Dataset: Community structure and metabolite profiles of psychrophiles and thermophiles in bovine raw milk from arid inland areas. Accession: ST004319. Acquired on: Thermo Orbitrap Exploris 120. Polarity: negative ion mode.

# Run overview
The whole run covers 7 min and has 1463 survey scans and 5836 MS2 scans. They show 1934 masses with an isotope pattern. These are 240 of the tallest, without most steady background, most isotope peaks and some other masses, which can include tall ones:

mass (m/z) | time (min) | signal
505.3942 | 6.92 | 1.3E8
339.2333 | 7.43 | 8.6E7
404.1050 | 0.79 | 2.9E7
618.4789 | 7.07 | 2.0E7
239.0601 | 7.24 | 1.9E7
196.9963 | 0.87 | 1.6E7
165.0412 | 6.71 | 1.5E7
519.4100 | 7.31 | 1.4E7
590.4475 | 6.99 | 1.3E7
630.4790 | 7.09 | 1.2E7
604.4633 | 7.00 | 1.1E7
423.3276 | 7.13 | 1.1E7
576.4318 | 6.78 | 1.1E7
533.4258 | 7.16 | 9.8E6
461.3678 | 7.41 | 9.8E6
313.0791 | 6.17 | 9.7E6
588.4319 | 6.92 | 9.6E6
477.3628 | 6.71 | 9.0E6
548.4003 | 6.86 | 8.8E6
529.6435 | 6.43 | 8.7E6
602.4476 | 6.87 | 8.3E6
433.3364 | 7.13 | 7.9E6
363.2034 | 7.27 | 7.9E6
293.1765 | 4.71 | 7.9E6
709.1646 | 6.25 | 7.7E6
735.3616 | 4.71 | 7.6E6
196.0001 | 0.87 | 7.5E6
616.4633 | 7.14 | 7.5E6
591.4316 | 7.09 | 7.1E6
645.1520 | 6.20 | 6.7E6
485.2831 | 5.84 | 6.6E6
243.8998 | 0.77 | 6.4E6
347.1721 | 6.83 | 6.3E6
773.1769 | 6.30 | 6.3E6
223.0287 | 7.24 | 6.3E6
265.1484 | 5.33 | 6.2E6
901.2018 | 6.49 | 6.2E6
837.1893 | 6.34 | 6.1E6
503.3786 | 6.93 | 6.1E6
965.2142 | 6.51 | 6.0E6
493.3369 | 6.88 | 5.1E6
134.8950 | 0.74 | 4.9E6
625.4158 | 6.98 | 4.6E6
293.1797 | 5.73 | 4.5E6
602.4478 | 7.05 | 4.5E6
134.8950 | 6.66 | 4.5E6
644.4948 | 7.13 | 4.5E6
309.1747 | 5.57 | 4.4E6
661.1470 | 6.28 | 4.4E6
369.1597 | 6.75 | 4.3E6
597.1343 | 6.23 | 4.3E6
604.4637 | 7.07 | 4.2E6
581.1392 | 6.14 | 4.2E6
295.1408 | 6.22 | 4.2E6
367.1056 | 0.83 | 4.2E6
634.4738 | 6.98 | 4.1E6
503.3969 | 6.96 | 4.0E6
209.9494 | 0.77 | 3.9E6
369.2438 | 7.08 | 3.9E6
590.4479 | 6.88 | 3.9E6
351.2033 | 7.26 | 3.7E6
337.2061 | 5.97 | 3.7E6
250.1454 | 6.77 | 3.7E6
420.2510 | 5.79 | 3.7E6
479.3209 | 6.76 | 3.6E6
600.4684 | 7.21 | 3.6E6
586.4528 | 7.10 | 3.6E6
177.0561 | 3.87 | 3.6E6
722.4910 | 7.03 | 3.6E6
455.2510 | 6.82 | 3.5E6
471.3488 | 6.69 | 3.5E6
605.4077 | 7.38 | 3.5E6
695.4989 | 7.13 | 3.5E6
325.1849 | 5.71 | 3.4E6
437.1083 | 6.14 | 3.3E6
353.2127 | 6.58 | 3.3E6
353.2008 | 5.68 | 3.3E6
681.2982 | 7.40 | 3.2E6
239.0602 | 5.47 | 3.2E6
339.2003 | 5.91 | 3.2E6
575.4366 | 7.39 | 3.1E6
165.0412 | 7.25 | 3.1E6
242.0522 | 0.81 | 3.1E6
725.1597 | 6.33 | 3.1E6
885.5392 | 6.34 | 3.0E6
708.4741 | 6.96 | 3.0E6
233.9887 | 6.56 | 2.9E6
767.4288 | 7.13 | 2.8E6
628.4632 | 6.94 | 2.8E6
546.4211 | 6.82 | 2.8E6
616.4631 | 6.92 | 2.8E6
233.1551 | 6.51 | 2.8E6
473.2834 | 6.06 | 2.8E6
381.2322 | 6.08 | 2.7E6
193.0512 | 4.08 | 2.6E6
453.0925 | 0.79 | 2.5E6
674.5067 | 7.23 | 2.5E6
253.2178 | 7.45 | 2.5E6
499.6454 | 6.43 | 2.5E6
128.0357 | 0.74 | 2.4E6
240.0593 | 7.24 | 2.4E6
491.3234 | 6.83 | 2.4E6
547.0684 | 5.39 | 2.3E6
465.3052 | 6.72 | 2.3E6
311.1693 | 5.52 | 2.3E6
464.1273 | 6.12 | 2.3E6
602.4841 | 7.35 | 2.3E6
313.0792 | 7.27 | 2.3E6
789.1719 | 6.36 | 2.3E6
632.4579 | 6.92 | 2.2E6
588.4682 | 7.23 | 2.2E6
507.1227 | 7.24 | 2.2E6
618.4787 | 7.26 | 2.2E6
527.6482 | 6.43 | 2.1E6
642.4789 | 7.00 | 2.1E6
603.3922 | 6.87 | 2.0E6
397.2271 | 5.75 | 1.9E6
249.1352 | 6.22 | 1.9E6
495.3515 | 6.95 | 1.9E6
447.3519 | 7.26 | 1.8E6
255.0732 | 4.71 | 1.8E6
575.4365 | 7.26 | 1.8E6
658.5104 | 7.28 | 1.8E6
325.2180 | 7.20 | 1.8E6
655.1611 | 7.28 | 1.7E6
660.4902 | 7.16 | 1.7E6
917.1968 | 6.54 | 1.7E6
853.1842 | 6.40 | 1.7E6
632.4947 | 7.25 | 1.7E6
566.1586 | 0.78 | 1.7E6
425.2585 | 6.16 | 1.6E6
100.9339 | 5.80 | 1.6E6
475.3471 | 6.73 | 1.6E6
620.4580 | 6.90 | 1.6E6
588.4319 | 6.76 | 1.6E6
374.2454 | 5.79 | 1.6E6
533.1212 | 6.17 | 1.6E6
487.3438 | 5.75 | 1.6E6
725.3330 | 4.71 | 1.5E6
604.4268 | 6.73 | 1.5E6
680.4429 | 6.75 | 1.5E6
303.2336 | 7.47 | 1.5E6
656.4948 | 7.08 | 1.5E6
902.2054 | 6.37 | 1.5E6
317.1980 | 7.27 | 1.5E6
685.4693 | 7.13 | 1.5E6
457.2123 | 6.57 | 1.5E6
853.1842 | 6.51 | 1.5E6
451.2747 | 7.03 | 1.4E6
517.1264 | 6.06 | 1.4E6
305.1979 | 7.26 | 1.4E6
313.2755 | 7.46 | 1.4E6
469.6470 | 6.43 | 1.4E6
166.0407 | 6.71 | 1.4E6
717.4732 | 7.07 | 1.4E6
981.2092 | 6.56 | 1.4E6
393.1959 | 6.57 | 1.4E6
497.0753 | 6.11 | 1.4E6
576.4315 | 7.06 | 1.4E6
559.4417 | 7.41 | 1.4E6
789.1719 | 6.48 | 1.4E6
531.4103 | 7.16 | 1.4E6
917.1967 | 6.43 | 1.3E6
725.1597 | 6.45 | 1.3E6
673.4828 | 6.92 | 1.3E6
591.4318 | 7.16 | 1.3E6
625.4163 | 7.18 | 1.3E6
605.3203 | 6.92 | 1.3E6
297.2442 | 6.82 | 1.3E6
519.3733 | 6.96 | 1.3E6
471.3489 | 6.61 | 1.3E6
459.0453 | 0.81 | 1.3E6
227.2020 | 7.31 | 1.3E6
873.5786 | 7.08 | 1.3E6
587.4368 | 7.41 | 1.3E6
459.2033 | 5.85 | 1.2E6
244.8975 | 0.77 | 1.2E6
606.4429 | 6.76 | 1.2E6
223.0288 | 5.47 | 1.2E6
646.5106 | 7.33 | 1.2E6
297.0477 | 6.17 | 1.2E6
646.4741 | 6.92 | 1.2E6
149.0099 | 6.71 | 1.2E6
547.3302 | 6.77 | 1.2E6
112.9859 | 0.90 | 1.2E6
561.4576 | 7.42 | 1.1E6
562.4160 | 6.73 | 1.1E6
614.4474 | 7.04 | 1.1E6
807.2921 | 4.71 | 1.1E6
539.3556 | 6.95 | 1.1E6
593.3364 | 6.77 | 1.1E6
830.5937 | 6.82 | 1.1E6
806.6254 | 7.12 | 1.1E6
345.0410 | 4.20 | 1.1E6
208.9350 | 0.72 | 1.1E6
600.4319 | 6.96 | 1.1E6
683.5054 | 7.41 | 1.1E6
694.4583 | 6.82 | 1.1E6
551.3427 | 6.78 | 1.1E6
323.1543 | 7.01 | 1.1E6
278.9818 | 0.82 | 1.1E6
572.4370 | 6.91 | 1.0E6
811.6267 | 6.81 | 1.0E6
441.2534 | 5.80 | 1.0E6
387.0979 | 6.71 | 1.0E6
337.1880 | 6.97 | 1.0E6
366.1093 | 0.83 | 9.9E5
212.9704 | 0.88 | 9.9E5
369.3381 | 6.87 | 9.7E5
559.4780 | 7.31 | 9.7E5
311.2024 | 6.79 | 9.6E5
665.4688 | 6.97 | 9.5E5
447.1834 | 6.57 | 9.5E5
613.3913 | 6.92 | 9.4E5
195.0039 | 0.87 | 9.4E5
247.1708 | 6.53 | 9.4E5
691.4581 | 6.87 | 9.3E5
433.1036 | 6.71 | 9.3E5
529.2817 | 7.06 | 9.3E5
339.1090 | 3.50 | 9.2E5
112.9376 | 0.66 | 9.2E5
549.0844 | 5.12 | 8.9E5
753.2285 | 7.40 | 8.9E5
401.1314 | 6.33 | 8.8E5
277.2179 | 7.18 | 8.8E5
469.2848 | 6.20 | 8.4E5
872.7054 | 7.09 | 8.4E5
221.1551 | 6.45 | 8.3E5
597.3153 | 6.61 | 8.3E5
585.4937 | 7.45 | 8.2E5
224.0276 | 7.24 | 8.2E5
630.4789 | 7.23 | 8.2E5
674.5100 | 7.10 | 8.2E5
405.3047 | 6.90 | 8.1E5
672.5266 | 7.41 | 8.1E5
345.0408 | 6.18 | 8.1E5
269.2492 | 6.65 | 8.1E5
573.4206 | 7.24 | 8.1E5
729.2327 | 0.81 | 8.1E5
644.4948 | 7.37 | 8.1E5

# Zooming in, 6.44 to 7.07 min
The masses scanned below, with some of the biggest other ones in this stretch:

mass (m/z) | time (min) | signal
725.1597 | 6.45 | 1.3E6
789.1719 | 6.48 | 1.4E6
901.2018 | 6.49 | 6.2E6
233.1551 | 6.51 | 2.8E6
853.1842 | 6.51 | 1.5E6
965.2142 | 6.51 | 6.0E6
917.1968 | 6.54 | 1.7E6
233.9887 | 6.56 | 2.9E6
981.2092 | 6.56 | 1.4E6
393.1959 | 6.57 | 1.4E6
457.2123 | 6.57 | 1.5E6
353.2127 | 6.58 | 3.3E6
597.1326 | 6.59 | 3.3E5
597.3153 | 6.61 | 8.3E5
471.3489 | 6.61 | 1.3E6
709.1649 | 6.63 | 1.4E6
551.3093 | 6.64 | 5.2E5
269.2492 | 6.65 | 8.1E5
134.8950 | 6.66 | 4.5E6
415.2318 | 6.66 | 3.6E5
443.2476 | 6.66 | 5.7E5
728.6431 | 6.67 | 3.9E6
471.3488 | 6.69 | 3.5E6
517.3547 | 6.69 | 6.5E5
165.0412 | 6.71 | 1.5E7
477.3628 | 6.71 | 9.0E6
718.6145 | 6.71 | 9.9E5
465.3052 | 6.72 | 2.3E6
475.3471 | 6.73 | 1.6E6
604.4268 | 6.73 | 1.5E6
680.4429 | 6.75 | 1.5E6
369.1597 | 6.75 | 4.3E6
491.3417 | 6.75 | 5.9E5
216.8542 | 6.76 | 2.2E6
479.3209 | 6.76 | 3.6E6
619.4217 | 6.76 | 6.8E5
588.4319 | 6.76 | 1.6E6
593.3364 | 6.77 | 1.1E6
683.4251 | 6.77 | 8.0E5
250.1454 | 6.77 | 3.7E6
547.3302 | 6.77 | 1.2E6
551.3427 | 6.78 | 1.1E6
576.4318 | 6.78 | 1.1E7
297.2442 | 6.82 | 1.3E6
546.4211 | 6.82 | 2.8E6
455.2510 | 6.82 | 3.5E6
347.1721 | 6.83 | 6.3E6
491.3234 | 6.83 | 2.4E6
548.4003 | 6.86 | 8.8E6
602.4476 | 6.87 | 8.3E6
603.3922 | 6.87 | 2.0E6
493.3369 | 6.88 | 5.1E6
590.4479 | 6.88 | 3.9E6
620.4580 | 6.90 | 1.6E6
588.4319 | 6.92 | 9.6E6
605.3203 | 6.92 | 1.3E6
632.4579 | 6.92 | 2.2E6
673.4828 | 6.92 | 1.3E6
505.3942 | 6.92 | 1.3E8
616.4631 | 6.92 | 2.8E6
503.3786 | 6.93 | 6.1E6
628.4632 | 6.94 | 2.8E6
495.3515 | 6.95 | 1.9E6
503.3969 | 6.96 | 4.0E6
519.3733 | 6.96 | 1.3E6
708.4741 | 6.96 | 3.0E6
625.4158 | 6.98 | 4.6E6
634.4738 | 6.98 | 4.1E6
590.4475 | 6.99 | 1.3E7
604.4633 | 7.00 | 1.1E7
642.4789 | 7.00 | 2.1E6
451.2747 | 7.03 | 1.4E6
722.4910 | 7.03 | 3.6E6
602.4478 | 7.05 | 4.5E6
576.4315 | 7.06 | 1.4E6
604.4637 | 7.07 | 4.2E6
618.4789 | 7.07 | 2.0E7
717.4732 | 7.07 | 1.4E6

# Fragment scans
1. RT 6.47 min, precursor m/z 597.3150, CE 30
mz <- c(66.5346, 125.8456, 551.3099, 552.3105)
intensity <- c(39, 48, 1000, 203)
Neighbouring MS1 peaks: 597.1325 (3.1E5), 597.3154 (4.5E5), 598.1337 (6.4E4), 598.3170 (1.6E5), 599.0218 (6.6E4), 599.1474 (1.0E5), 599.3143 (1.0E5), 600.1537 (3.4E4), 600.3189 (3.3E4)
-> Tentative composition C27H49O14-. A better scan would help confirm this. Confidence 0.71.
Peaks:
551.3099: C26H47O12- (CH2O2 lost)

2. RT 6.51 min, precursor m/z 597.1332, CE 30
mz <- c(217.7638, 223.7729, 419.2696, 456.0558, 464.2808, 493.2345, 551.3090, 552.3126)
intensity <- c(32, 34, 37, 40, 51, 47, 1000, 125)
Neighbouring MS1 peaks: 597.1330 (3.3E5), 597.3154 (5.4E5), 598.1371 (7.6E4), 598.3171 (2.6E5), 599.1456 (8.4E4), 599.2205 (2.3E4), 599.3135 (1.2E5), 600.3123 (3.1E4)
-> Tentative composition C34H26ClO8-. This ion alone may not settle the call. Some main peaks are unassigned, so the spectrum may be mixed. The spectrum may be mixed.

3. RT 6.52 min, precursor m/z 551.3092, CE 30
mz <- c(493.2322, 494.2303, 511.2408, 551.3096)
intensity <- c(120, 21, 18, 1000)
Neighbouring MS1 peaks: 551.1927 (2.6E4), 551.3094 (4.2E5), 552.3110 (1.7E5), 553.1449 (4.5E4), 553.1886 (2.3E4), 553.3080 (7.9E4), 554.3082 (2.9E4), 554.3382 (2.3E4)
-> Tentative composition C26H47O12-. This ion alone may not settle the call. Confidence 0.62.
Peaks:
493.2322: C22H37O12- (C4H10 lost)
551.3096: C26H47O12- precursor

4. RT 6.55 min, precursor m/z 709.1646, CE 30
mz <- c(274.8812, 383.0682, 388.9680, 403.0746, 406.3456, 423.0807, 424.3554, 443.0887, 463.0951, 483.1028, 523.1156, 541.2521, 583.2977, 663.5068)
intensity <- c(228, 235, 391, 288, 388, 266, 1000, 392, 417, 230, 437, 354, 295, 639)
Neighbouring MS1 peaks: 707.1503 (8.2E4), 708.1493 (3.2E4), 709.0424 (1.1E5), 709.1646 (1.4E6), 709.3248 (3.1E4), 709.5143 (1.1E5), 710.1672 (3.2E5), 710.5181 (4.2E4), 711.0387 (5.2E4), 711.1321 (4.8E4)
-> No confident formula. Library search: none.

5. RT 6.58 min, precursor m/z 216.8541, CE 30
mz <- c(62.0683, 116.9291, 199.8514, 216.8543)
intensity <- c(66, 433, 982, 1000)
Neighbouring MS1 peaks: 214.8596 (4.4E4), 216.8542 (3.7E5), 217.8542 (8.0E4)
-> Likely inorganic or metal-containing ion. A better scan would help confirm this. Confidence 0.78.

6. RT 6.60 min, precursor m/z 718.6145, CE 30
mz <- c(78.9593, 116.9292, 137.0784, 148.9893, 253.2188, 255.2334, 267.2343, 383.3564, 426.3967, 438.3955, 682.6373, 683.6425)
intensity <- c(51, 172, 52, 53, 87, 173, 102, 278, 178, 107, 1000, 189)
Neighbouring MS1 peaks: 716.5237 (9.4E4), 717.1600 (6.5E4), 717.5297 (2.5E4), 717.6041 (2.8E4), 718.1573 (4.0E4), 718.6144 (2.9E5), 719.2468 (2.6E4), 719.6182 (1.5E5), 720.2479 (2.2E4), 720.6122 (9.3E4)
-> Ion C42H85ClNO5-, likely [M+Cl]- of C42H85NO5; structure open. Confidence 0.90. Likely class: Sphingolipids.
Peaks:
78.9593: CClO2-
253.2188: C16H29O2-
255.2334: C16H31O2-
267.2343: C17H31O2-
383.3564: C27H45N-•
426.3967: C26H52NO3-
682.6373: C42H84NO5- (HCl lost)

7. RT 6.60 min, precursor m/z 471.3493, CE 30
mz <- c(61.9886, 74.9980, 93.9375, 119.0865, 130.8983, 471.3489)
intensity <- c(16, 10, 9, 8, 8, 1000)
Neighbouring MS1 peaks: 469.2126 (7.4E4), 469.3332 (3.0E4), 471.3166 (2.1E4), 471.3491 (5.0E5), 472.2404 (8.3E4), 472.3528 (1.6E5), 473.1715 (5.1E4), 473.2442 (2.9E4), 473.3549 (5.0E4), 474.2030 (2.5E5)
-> Ion formula C30H47O4-; adduct and structure open.

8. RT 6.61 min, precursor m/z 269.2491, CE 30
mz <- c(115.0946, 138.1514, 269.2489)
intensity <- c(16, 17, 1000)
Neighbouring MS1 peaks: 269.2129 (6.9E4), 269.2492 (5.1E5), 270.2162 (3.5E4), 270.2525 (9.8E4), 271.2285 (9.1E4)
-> Tentative composition C17H33O2-. A better scan would help confirm this.

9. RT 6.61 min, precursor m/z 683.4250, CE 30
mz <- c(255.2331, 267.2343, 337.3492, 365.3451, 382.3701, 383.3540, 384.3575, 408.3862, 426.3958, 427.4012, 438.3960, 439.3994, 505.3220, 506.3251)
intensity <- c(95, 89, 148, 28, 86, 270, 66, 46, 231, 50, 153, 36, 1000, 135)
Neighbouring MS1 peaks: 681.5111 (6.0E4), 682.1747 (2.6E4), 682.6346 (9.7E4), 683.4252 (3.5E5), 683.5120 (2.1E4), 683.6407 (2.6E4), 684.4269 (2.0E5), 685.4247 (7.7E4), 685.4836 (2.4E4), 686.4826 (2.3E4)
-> Candidate ion formulas, none certain: C34H59N4O10-, score 0.37. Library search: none.

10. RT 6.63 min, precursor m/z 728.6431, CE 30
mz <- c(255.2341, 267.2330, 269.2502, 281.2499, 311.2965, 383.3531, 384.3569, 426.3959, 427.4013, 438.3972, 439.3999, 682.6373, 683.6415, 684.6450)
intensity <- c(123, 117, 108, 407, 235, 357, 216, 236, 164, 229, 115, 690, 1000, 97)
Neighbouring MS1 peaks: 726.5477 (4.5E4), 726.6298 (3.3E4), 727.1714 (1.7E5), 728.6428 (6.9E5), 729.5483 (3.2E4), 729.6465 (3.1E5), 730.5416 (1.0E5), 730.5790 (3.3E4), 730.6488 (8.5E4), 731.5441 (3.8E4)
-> Ion formula C43H86NO7-; adduct and structure open. Confidence 1.00. Likely class: Sphingolipids.
Peaks:
255.2341: C16H31O2-
267.2330: C17H31O2-
269.2502: C17H33O2-
281.2499: C18H33O2-
311.2965: C20H39O2-
383.3531: C24H47O3-
426.3959: C26H52NO3-
438.3972: C27H52NO3-
682.6373: C42H84NO5- (CH2O2 lost)

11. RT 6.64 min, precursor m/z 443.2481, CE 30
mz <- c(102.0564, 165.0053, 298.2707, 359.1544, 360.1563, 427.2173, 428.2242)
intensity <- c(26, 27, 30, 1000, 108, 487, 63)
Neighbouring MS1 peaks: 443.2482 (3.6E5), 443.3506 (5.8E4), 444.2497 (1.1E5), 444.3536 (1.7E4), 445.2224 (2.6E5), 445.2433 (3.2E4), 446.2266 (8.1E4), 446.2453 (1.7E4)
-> Candidate ion formulas, none certain: C23H39O6S-, score 0.30. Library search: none.

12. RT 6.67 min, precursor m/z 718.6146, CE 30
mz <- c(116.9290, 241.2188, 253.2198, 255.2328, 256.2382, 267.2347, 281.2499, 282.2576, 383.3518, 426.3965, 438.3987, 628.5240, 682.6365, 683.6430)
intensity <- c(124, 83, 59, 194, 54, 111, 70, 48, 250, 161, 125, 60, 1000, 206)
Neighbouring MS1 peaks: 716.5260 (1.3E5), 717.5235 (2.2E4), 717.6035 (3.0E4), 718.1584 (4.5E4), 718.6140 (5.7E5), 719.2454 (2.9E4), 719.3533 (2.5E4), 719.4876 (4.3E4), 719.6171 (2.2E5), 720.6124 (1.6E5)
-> Ion C42H85ClNO5-, likely [M+Cl]- of C42H85NO5; structure open. Confidence 0.79.
Peaks:
241.2188: C15H29O2-
255.2328: C16H31O2-
267.2347: C17H31O2-
281.2499: C18H33O2-
426.3965: C26H52NO3-
682.6365: C42H84NO5- (HCl lost)

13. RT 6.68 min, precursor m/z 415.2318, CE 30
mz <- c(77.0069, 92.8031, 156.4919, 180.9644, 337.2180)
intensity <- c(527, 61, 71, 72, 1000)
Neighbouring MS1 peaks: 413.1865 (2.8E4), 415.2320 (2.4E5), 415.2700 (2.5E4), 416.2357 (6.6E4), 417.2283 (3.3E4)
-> Tentative composition C25H35O3S-. Confidence 0.51.
Peaks:
77.0069: C2H5OS-
337.2180: C23H29O2- (C2H6OS lost)

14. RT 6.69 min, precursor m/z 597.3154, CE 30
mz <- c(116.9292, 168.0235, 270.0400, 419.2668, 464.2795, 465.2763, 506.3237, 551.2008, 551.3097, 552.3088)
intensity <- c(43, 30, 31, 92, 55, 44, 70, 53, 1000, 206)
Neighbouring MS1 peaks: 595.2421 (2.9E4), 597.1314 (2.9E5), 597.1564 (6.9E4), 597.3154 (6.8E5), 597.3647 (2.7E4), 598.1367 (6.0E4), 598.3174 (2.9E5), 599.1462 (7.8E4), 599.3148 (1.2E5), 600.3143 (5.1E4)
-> Mass differences fit CH2O2 to 551.3097. Candidate ion formulas, none certain: C28H45N4O10-, score 0.23. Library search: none.

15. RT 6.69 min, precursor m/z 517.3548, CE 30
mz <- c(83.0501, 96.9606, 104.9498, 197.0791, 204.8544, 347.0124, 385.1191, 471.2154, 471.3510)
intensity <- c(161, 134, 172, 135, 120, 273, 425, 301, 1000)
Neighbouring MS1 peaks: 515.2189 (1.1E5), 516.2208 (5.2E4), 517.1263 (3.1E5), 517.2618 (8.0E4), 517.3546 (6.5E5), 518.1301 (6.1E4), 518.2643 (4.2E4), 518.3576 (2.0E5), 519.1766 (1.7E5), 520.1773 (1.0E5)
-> Ion formula C31H49O6-; adduct and structure open. Some main peaks are unassigned, so the spectrum may be mixed.

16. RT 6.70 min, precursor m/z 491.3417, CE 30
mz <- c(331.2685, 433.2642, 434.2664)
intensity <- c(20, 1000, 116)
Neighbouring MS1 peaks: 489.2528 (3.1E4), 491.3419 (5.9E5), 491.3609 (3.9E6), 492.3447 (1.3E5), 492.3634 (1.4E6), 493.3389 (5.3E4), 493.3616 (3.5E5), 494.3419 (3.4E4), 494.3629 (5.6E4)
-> Candidate ion formulas, none certain: C27H47N4O2S-, score 0.44. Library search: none. The spectrum may be mixed.

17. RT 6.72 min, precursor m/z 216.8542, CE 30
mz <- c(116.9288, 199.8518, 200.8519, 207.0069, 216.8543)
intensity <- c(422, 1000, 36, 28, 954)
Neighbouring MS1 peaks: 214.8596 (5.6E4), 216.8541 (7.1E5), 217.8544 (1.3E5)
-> Likely inorganic or metal-containing ion. Confidence 0.80.

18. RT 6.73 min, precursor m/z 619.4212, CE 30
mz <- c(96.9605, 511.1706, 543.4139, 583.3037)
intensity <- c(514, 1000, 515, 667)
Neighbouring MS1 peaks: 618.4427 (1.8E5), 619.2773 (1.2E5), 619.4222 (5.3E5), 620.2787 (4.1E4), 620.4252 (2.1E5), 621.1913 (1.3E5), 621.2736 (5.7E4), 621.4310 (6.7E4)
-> Tentative composition C36H59O8-. A better scan would help confirm this.

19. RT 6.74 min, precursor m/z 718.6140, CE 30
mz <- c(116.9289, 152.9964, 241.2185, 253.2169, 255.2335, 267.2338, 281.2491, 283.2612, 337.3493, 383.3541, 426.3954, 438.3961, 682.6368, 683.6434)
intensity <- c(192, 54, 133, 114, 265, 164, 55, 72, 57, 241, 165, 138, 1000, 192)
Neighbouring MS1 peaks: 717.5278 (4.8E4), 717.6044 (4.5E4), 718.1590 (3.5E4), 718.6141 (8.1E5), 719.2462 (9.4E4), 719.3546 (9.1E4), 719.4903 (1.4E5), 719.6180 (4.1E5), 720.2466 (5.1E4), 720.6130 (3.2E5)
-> Ion C42H85ClNO5-, likely [M+Cl]- of C42H85NO5; structure open. Confidence 0.79.
Peaks:
152.9964: C4H6ClO4-
241.2185: C15H29O2-
253.2169: C16H29O2-
255.2335: C16H31O2-
267.2338: C17H31O2-
281.2491: C18H33O2-
337.3493: C23H45O-
383.3541: C24H47O3-
426.3954: C26H52NO3-
682.6368: C42H84NO5- (HCl lost)

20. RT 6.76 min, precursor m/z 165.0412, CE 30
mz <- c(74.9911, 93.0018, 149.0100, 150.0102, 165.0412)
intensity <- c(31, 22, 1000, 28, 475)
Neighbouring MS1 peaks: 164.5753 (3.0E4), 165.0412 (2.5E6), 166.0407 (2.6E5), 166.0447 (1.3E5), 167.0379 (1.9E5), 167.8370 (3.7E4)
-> Candidate ion formulas, none certain: C6H13OS2-, score 0.46. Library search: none.

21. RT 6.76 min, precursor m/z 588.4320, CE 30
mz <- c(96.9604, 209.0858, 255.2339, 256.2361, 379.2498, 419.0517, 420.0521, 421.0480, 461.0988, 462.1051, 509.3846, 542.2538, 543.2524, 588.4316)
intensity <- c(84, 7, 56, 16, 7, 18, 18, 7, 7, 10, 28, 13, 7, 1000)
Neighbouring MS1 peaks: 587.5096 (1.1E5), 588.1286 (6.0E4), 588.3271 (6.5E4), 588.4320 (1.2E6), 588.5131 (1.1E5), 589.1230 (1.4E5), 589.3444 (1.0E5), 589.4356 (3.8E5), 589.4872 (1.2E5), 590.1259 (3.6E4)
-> Tentative composition C32H62NO6S-. A better scan would help confirm this. Confidence 0.71.
Peaks:
96.9604: HO4S-
209.0858: C8H17O4S-
255.2339: C16H31O2-
509.3846: C30H53O6-
588.4316: C32H62NO6S- precursor

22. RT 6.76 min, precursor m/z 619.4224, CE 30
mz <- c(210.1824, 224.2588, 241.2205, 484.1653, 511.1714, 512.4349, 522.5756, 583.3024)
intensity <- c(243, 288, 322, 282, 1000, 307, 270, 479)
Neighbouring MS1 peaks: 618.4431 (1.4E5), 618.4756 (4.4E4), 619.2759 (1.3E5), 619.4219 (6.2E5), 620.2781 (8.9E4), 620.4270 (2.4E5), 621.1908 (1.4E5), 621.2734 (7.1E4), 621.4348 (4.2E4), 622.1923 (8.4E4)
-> Tentative composition C36H59O8-.

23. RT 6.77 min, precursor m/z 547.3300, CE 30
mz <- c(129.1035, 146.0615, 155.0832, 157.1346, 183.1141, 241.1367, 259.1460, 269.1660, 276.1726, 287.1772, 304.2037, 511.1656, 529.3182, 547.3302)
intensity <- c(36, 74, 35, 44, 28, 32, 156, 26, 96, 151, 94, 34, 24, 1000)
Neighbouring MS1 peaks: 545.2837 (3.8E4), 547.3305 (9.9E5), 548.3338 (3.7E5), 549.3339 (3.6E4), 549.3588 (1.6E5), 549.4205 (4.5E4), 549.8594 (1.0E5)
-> Ion C32H43N4O4-, likely [M-H]- of C32H44N4O4; structure open. Confidence 0.96. Likely class: Carboxylic acids and derivatives.
Peaks:
129.1035: C6H13N2O-
146.0615: C9H8NO-
155.0832: C7H11N2O2-
157.1346: C8H17N2O-
183.1141: C9H15N2O2-
259.1460: C15H19N2O2-
269.1660: C17H21N2O-
276.1726: C15H22N3O2-
287.1772: C17H23N2O2-
304.2037: C17H26N3O2-
529.3182: C32H41N4O3- (H2O lost)
547.3302: C32H43N4O4- precursor

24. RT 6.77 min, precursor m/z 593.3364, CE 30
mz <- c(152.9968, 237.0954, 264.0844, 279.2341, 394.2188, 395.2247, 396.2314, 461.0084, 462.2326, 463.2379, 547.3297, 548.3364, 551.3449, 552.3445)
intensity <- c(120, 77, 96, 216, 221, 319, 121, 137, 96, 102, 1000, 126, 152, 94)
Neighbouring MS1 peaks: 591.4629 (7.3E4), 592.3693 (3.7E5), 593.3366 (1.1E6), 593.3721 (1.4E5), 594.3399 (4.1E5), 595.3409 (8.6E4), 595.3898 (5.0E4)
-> Elutes with scan 23, and the two masses fit one molecule, C32H44N4O4, as [M-H]- there and [M+HCOO]- here. That would make the ion C33H45N4O6-.
Peaks:
279.2341: C18H31O2-
395.2247: C25H31O4- (C8H14N4O2 lost)
396.2314: C23H30N3O3- (C10H15NO3 lost)
547.3297: C32H43N4O4- (CH2O2 lost)
548.3364: C32H44N4O4-•

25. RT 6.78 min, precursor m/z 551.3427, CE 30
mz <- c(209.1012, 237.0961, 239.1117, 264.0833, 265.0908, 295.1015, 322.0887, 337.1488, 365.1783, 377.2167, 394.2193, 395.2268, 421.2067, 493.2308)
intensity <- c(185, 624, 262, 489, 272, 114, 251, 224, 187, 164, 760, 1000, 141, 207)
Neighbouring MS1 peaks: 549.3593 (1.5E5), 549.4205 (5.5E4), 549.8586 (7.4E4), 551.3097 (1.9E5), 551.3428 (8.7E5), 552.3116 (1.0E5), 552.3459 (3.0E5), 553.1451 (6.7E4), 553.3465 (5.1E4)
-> Tentative composition C31H51O6S-. Confidence 0.79.
Peaks:
209.1012: C12H17OS-
237.0961: C13H17O2S-
239.1117: C13H19O2S-
264.0833: C14H16O3S-•
265.0908: C14H17O3S-
295.1015: C15H19O4S-
322.0887: C16H18O5S-•
337.1488: C18H25O4S-
365.1783: C20H29O4S- (C11H22O2 lost)
377.2167: C22H33O3S- (C9H18O3 lost)
394.2193: C22H34O4S-•
395.2268: C22H35O4S- (C9H16O2 lost)
421.2067: C23H33O5S- (C8H18O lost)

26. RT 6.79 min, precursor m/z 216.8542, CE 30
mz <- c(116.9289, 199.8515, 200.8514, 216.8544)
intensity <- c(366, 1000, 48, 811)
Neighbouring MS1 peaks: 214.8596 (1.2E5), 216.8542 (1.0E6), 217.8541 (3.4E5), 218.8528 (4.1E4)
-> Likely inorganic or metal-containing ion. Confidence 0.80.

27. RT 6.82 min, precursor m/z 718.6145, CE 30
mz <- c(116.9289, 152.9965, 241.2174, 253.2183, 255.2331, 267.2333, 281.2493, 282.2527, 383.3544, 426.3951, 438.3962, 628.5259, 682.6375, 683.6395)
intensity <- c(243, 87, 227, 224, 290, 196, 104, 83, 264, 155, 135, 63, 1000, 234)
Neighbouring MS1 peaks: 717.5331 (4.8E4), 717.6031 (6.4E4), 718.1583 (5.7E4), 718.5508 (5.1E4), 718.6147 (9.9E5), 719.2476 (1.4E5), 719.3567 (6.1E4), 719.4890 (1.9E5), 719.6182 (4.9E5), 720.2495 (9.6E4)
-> Ion C42H85ClNO5-, likely [M+Cl]- of C42H85NO5; structure open. Confidence 0.79.
Peaks:
152.9965: C4H6ClO4-
241.2174: C15H29O2-
253.2183: C16H29O2-
255.2331: C16H31O2-
267.2333: C17H31O2-
281.2493: C18H33O2-
383.3544: C24H47O3-
426.3951: C26H52NO3-
682.6375: C42H84NO5- (HCl lost)

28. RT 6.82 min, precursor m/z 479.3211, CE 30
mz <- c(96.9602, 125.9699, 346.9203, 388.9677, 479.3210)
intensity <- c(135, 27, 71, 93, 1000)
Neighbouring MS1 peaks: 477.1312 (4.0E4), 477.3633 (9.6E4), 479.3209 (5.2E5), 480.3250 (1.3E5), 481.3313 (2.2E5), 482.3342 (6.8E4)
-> Ion C28H47O4S-, likely [M-H]- of C28H48O4S; structure open.

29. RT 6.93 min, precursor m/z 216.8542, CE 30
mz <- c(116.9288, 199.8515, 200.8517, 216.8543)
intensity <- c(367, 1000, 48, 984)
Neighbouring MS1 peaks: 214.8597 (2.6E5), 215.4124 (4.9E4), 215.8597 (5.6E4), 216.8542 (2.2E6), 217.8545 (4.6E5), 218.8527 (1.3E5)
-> Likely inorganic or metal-containing ion. Confidence 0.80.

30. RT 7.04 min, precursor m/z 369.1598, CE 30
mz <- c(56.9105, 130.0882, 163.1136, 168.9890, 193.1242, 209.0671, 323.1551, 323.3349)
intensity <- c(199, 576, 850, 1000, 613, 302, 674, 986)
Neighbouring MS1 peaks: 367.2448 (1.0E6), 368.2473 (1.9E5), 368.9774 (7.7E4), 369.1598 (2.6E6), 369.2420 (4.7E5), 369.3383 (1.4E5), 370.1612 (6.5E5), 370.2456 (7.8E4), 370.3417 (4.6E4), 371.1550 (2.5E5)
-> Mass differences fit CH2O2 to 323.1551. No confident formula. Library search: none.

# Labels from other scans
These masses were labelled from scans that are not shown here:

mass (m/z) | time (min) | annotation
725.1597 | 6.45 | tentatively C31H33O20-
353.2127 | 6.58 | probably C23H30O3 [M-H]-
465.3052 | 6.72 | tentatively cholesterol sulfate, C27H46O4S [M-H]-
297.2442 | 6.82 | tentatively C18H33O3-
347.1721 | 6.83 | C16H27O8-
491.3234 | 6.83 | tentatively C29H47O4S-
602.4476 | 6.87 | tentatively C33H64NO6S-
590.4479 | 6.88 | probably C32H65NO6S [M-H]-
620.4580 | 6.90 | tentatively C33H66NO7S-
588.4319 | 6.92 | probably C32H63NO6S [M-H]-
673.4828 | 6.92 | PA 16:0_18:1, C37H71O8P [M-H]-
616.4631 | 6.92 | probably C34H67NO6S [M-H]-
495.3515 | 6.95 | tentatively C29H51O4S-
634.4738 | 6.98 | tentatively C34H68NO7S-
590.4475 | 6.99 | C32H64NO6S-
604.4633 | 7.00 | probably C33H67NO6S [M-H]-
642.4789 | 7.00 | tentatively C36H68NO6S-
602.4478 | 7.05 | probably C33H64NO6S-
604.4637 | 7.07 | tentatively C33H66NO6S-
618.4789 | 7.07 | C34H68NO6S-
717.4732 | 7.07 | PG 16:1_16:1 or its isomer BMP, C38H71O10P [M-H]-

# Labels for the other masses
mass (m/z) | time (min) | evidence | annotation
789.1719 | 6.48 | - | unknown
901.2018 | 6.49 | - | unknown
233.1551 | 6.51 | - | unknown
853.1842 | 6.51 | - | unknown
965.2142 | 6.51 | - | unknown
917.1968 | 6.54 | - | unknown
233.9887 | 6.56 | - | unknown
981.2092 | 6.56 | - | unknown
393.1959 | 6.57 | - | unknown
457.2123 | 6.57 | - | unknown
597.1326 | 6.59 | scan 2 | tentatively C34H26ClO8- (the spectrum may be mixed)
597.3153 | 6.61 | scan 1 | tentatively C27H49O14-
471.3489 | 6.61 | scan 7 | probably C30H47O4-
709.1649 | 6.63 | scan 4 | unknown
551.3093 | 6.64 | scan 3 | tentatively C26H47O12-
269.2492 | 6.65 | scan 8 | tentatively C17H33O2-
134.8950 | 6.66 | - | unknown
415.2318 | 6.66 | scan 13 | tentatively C25H35O3S-
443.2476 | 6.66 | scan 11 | unknown
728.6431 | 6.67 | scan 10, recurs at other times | C43H86NO7- (perhaps background, or a peak's tail)
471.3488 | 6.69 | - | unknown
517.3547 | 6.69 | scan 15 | probably C31H49O6- (the spectrum may be mixed)
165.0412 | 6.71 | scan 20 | unknown
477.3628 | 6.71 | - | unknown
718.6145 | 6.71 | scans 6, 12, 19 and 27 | probably C42H85NO5 [M+Cl]-
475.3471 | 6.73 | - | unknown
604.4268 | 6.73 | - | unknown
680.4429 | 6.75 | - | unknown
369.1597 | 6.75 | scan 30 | unknown
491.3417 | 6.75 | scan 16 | unknown
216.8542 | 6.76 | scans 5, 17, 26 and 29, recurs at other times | probably an inorganic or metal-containing ion (perhaps background, or a peak's tail)
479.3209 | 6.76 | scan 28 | probably C28H48O4S [M-H]-
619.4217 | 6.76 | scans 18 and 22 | tentatively C36H59O8-
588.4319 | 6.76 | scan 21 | tentatively C32H62NO6S-
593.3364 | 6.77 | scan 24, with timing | probably [M+HCOO]- of the molecule that gives 547.3302 (C32H44N4O4)
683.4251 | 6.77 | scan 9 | unknown
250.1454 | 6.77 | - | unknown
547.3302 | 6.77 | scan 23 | probably C32H44N4O4 [M-H]-
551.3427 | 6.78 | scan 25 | tentatively C31H51O6S-
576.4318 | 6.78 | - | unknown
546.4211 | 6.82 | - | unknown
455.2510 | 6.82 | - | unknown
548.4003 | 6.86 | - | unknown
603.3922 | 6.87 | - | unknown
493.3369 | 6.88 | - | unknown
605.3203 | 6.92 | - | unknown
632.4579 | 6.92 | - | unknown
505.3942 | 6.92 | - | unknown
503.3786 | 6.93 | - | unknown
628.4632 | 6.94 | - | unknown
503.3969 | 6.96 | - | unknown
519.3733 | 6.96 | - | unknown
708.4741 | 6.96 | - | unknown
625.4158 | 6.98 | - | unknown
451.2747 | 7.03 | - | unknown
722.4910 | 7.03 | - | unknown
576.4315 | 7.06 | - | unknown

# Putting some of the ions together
- At 6.77 min, 2 masses probably come from one molecule, C32H44N4O4: 547.3302 [M-H]- and 593.3364 [M+HCOO]-.